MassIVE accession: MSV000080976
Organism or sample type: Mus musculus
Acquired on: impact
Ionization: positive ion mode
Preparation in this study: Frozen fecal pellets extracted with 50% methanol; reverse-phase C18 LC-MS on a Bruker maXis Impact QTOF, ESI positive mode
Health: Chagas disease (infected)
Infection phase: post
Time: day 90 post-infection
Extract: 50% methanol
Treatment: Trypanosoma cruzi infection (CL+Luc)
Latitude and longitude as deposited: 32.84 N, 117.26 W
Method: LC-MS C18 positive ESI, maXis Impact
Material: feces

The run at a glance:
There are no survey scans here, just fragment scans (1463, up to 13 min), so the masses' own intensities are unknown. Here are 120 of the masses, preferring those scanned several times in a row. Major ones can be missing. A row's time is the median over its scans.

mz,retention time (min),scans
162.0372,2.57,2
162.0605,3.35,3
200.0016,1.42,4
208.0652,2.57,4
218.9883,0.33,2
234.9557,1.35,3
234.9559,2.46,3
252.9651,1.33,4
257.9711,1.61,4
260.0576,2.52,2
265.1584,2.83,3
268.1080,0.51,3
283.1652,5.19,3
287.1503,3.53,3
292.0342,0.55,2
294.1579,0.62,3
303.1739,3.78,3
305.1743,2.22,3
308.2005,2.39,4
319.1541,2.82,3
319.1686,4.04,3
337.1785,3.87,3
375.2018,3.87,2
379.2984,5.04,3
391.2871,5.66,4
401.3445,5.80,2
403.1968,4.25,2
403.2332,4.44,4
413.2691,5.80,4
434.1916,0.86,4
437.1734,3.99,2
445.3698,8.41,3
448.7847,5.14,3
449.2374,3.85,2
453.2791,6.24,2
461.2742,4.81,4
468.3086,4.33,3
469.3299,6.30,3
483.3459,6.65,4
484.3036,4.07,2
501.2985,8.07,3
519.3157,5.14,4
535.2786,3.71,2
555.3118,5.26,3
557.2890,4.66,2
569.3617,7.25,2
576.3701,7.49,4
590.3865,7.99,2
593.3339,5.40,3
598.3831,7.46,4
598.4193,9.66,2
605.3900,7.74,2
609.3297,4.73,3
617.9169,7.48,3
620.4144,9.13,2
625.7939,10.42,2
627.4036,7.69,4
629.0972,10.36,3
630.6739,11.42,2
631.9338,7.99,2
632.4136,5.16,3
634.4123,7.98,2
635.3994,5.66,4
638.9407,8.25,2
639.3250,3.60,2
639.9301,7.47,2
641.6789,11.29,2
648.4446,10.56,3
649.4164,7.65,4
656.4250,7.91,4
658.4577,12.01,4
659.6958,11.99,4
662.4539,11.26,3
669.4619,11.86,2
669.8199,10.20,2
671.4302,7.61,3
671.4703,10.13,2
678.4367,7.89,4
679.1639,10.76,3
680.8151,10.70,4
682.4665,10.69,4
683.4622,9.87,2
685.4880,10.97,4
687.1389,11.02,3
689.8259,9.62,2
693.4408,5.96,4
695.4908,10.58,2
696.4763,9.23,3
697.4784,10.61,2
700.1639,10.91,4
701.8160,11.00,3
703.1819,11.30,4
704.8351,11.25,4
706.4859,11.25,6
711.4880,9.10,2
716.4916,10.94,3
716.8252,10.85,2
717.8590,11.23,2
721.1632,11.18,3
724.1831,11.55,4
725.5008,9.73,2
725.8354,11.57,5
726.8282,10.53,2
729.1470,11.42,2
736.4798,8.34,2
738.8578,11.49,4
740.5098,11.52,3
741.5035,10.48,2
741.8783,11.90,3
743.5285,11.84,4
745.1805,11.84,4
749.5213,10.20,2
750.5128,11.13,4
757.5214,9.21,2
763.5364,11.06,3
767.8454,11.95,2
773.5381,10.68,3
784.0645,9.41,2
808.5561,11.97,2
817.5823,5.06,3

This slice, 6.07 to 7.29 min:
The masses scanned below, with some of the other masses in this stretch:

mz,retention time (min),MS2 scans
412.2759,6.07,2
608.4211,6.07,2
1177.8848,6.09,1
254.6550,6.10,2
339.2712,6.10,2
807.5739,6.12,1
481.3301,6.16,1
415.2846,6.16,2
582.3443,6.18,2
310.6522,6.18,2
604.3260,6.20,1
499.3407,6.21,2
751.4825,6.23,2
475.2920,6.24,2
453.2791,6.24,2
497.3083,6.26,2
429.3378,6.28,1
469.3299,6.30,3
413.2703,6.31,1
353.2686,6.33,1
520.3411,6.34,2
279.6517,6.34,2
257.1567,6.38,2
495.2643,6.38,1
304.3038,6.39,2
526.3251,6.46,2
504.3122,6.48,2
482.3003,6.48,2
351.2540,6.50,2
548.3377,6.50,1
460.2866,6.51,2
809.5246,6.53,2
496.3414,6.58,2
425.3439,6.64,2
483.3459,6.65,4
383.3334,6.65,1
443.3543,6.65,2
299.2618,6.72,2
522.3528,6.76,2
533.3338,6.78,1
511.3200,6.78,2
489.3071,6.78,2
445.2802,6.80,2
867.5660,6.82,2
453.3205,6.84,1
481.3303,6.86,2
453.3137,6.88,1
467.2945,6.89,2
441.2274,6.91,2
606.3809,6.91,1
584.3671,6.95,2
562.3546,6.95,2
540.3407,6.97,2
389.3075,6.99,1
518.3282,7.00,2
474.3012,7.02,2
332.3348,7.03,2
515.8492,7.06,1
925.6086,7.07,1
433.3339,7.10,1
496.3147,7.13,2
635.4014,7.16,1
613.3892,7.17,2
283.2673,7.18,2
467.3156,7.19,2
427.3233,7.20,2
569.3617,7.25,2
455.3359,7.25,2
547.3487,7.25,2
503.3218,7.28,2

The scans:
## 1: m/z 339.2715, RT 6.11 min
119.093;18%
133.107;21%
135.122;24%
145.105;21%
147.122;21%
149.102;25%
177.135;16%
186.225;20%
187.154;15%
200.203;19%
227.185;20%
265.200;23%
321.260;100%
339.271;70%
Tentative composition C24H35O+. This scan alone may not settle the call. Some main peaks are unassigned, so the spectrum may be mixed.

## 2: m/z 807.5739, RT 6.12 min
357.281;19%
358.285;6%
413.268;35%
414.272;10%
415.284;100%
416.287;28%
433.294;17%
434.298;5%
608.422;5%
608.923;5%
Ion formula C48H80NaO8+; adduct and structure open. Confidence 1.00.

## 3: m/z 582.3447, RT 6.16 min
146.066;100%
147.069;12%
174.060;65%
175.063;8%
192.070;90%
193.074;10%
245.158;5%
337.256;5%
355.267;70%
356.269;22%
Tentative composition C34H48NO7+. This scan alone may not settle the call.

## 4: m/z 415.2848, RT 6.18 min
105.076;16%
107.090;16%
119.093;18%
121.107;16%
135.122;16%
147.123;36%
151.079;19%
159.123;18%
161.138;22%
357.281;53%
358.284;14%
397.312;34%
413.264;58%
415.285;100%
Tentative composition C24H40NaO4+. Some main peaks are unassigned, so the spectrum may be mixed.

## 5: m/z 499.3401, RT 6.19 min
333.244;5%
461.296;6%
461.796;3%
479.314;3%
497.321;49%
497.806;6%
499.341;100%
Candidate ion formulas, none certain: C26H47N2O7+, score 0.09. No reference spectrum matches.

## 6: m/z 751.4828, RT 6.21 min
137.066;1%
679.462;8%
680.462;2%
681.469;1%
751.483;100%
Tentative composition C36H72NaO14+. This ion alone may not settle the call. Confidence 0.67.

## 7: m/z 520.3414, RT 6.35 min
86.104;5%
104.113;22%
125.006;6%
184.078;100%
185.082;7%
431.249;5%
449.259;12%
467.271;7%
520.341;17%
Ion C26H51NO7P+, likely [M+H]+ of C26H50NO7P; structure open. Confidence 0.88.
Peak assignments: 184.078 = C12H10NO+; 520.341 = precursor

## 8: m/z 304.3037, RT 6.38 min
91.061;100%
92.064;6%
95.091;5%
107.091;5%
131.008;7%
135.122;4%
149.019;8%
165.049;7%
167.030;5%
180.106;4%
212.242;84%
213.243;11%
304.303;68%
Tentative composition C21H38N+. This scan alone may not settle the call. Some main peaks are unassigned, so the spectrum may be mixed.

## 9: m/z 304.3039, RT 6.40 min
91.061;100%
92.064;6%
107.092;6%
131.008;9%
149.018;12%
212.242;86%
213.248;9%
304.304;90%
Tentative composition C21H38N+. This scan alone may not settle the call. Some main peaks are unassigned, so the spectrum may be mixed.

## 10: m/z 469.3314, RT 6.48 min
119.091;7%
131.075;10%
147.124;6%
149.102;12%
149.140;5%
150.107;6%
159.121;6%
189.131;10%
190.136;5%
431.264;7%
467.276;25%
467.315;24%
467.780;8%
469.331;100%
Low-mass fragments fit 149.140 C5H17N4O+, 147.124 C5H15N4O+. Formula: undetermined. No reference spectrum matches.

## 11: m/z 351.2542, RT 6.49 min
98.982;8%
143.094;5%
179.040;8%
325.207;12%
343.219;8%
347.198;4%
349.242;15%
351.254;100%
Tentative composition C19H36NaO4+. This ion alone may not settle the call.

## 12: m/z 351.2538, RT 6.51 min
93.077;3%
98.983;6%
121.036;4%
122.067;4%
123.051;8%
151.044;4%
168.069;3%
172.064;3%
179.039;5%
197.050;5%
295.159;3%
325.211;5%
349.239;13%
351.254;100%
Ion formula C19H36NaO4+; adduct and structure open. This ion alone may not settle the call.

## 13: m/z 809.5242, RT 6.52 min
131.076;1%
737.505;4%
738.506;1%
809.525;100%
Tentative composition C39H78NaO15+. This ion alone may not settle the call. Confidence 0.71.

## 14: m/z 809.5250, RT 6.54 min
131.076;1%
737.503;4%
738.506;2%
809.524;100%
Tentative composition C39H78NaO15+. This ion alone may not settle the call. Confidence 0.71.

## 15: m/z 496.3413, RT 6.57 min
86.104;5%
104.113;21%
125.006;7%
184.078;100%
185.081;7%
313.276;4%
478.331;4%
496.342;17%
Ion formula C24H51NO7P+; adduct and structure open. Confidence 0.99.
Peak assignments: 184.078 = C12H10NO+; 313.276 = C19H37O3+; 478.331 = C24H49NO6P+; 496.342 = precursor

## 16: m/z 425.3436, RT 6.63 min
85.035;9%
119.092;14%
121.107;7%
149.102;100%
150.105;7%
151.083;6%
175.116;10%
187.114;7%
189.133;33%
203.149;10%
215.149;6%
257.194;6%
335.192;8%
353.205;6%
Tentative composition C29H45O2+. Some main peaks are unassigned, so the spectrum may be mixed.

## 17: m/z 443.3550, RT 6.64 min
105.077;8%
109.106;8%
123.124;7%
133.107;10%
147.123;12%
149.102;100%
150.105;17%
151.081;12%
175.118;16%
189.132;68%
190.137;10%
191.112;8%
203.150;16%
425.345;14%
Ion formula C29H47O3+; adduct and structure open. This scan alone may not settle the call. Some main peaks are unassigned, so the spectrum may be mixed.

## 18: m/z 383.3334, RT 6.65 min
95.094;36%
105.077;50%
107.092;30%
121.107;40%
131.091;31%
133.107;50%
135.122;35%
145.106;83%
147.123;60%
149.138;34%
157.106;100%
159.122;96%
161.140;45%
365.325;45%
Ion formula C27H43O+; adduct and structure open. Some main peaks are unassigned, so the spectrum may be mixed.

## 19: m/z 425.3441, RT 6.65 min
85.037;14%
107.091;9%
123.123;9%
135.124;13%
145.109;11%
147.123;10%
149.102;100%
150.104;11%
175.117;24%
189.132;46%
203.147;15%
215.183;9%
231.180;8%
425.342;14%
Tentative composition C29H45O2+. Some main peaks are unassigned, so the spectrum may be mixed.

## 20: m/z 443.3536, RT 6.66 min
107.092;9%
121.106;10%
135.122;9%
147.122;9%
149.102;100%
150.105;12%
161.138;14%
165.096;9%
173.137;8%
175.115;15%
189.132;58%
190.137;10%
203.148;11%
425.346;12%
Ion formula C29H47O3+; adduct and structure open. This scan alone may not settle the call. Some main peaks are unassigned, so the spectrum may be mixed.

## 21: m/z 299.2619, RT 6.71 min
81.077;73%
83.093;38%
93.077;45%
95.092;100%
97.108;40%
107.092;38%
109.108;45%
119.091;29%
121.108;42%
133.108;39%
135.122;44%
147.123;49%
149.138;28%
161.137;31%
Tentative composition C18H35O3+. This ion alone may not settle the call. Some main peaks are unassigned, so the spectrum may be mixed.

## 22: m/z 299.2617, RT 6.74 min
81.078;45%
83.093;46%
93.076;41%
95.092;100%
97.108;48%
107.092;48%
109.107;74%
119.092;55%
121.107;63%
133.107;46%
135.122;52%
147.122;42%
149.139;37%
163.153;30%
Ion formula C18H35O3+; adduct and structure open. This ion alone may not settle the call. Some main peaks are unassigned, so the spectrum may be mixed.

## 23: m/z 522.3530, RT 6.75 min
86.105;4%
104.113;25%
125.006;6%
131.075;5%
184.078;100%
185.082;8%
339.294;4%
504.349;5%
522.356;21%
Tentative composition C26H53NO7P+. This scan alone may not settle the call. Confidence 0.71.
Peak assignments: 184.078 = C12H10NO+; 504.349 = C26H51NO6P+; 522.356 = precursor

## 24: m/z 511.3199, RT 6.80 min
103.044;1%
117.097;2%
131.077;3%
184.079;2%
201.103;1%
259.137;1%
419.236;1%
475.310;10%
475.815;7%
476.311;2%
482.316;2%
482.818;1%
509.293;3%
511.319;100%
Tentative composition C26H49NaO6P+. This ion alone may not settle the call.

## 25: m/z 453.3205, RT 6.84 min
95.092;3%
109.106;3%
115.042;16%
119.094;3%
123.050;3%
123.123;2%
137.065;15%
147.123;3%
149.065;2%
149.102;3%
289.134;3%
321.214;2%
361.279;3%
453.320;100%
Ion formula C24H46NaO6+; adduct and structure open. This scan alone may not settle the call.

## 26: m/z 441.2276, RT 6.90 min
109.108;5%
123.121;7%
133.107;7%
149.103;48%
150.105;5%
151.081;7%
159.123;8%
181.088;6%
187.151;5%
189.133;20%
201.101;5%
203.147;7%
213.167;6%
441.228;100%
Tentative composition C24H34NaO6+. This scan alone may not settle the call.

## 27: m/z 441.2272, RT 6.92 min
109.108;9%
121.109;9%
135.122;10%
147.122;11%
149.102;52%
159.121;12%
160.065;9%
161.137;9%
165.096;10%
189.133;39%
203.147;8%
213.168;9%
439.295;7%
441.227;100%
Ion formula C24H34NaO6+; adduct and structure open. This scan alone may not settle the call.

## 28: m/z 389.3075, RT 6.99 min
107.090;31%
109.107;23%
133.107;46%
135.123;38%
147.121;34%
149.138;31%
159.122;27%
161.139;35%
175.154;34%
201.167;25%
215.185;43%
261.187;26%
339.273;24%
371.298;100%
Ion formula C25H41O3+; adduct and structure open. This scan alone may not settle the call. Some main peaks are unassigned, so the spectrum may be mixed.

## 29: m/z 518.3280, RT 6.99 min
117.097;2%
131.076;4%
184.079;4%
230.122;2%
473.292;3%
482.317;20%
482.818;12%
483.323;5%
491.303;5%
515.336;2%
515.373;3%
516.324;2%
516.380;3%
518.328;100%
Tentative composition C26H49NO7P+. This scan alone may not settle the call.

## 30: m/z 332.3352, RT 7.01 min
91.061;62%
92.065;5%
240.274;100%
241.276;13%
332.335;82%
Tentative composition C23H42N+. This scan alone may not settle the call. Some main peaks are unassigned, so the spectrum may be mixed.

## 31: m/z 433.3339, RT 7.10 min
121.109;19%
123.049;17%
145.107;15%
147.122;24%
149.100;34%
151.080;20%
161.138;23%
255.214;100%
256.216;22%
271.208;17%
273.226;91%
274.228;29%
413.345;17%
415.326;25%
Tentative composition C27H45O4+. Some main peaks are unassigned, so the spectrum may be mixed.

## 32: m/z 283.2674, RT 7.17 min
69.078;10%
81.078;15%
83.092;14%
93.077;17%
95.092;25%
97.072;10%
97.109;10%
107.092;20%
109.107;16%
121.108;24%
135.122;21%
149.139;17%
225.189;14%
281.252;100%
Tentative composition C18H35O2+. Some main peaks are unassigned, so the spectrum may be mixed.

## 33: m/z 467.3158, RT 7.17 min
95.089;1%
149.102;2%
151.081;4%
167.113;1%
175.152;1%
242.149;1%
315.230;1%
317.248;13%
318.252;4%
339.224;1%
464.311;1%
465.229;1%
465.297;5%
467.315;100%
Tentative composition C28H44NaO4+. This scan alone may not settle the call. Confidence 0.76.
Peak assignments: 315.230 = C19H32NaO2+; 467.315 = precursor

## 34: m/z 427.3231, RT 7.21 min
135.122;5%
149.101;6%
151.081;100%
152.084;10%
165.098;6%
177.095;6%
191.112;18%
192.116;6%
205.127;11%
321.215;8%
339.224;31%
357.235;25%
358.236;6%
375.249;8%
Tentative composition C28H43O3+. Some main peaks are unassigned, so the spectrum may be mixed.

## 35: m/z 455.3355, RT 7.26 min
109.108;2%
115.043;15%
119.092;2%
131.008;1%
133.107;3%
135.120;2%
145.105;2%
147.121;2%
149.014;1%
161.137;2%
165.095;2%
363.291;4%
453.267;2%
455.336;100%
Tentative composition C24H48NaO6+. This scan alone may not settle the call.

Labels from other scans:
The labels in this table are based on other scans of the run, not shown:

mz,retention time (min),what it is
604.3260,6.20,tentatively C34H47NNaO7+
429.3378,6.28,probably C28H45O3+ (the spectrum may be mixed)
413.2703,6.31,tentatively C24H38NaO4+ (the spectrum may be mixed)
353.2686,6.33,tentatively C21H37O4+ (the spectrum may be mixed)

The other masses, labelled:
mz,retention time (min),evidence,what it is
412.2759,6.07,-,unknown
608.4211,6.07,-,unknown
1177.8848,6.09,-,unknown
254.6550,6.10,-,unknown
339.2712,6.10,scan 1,tentatively C24H35O+ (the spectrum may be mixed)
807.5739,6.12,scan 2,C48H80NaO8+
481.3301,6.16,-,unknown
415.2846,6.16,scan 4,tentatively C24H40NaO4+ (the spectrum may be mixed)
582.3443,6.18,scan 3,tentatively C34H48NO7+
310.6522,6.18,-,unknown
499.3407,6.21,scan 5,unknown
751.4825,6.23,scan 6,tentatively C36H72NaO14+
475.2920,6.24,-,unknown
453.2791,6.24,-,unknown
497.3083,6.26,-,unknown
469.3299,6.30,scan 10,unknown
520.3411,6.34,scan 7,probably C26H50NO7P [M+H]+
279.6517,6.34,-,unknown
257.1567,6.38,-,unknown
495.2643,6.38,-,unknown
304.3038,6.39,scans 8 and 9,tentatively C21H38N+ (the spectrum may be mixed)
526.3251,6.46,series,"likely an ethoxylated polymer, one of a series with steps of C2H4O"
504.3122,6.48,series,"likely an ethoxylated polymer, one of a series with steps of C2H4O"
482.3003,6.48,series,"likely an ethoxylated polymer, one of a series with steps of C2H4O"
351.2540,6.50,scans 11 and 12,tentatively C19H36NaO4+
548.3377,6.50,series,"likely an ethoxylated polymer, one of a series with steps of C2H4O"
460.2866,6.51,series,"likely an ethoxylated polymer, one of a series with steps of C2H4O"
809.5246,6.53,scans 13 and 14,tentatively C39H78NaO15+
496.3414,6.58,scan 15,C24H51NO7P+
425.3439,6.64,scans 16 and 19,tentatively C29H45O2+ (the spectrum may be mixed)
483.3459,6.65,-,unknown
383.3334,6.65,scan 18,probably C27H43O+ (the spectrum may be mixed)
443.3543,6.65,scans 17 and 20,probably C29H47O3+ (the spectrum may be mixed)
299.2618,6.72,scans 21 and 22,tentatively C18H35O3+ (the spectrum may be mixed)
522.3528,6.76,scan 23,tentatively C26H53NO7P+
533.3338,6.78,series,"likely an ethoxylated polymer, one of a series with steps of C2H4O"
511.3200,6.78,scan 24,"tentatively C26H49NaO6P+, in a PEG-type series, so probably a contaminant"
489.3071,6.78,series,"likely an ethoxylated polymer, one of a series with steps of C2H4O"
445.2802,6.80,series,"likely an ethoxylated polymer, one of a series with steps of C2H4O"
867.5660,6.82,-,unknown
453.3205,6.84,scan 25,probably C24H46NaO6+
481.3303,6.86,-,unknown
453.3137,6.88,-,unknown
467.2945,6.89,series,"likely an ethoxylated polymer, one of a series with steps of C2H4O"
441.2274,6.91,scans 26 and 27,tentatively C24H34NaO6+
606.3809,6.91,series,"likely an ethoxylated polymer, one of a series with steps of C2H4O"
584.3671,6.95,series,"likely an ethoxylated polymer, one of a series with steps of C2H4O"
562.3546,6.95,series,"likely an ethoxylated polymer, one of a series with steps of C2H4O"
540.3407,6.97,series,"likely an ethoxylated polymer, one of a series with steps of C2H4O"
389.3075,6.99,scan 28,probably C25H41O3+ (the spectrum may be mixed)
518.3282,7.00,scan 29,"tentatively C26H49NO7P+, in a PEG-type series, so probably a contaminant"
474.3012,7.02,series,"likely an ethoxylated polymer, one of a series with steps of C2H4O"
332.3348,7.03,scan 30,tentatively C23H42N+ (the spectrum may be mixed)
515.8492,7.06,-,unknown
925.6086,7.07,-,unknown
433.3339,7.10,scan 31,tentatively C27H45O4+ (the spectrum may be mixed)
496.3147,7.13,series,"likely an ethoxylated polymer, one of a series with steps of C2H4O"
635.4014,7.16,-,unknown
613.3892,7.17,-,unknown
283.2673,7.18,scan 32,tentatively C18H35O2+ (the spectrum may be mixed)
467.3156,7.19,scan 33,tentatively C28H44NaO4+
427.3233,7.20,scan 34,tentatively C28H43O3+ (the spectrum may be mixed)
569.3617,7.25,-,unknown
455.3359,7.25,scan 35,tentatively C24H48NaO6+
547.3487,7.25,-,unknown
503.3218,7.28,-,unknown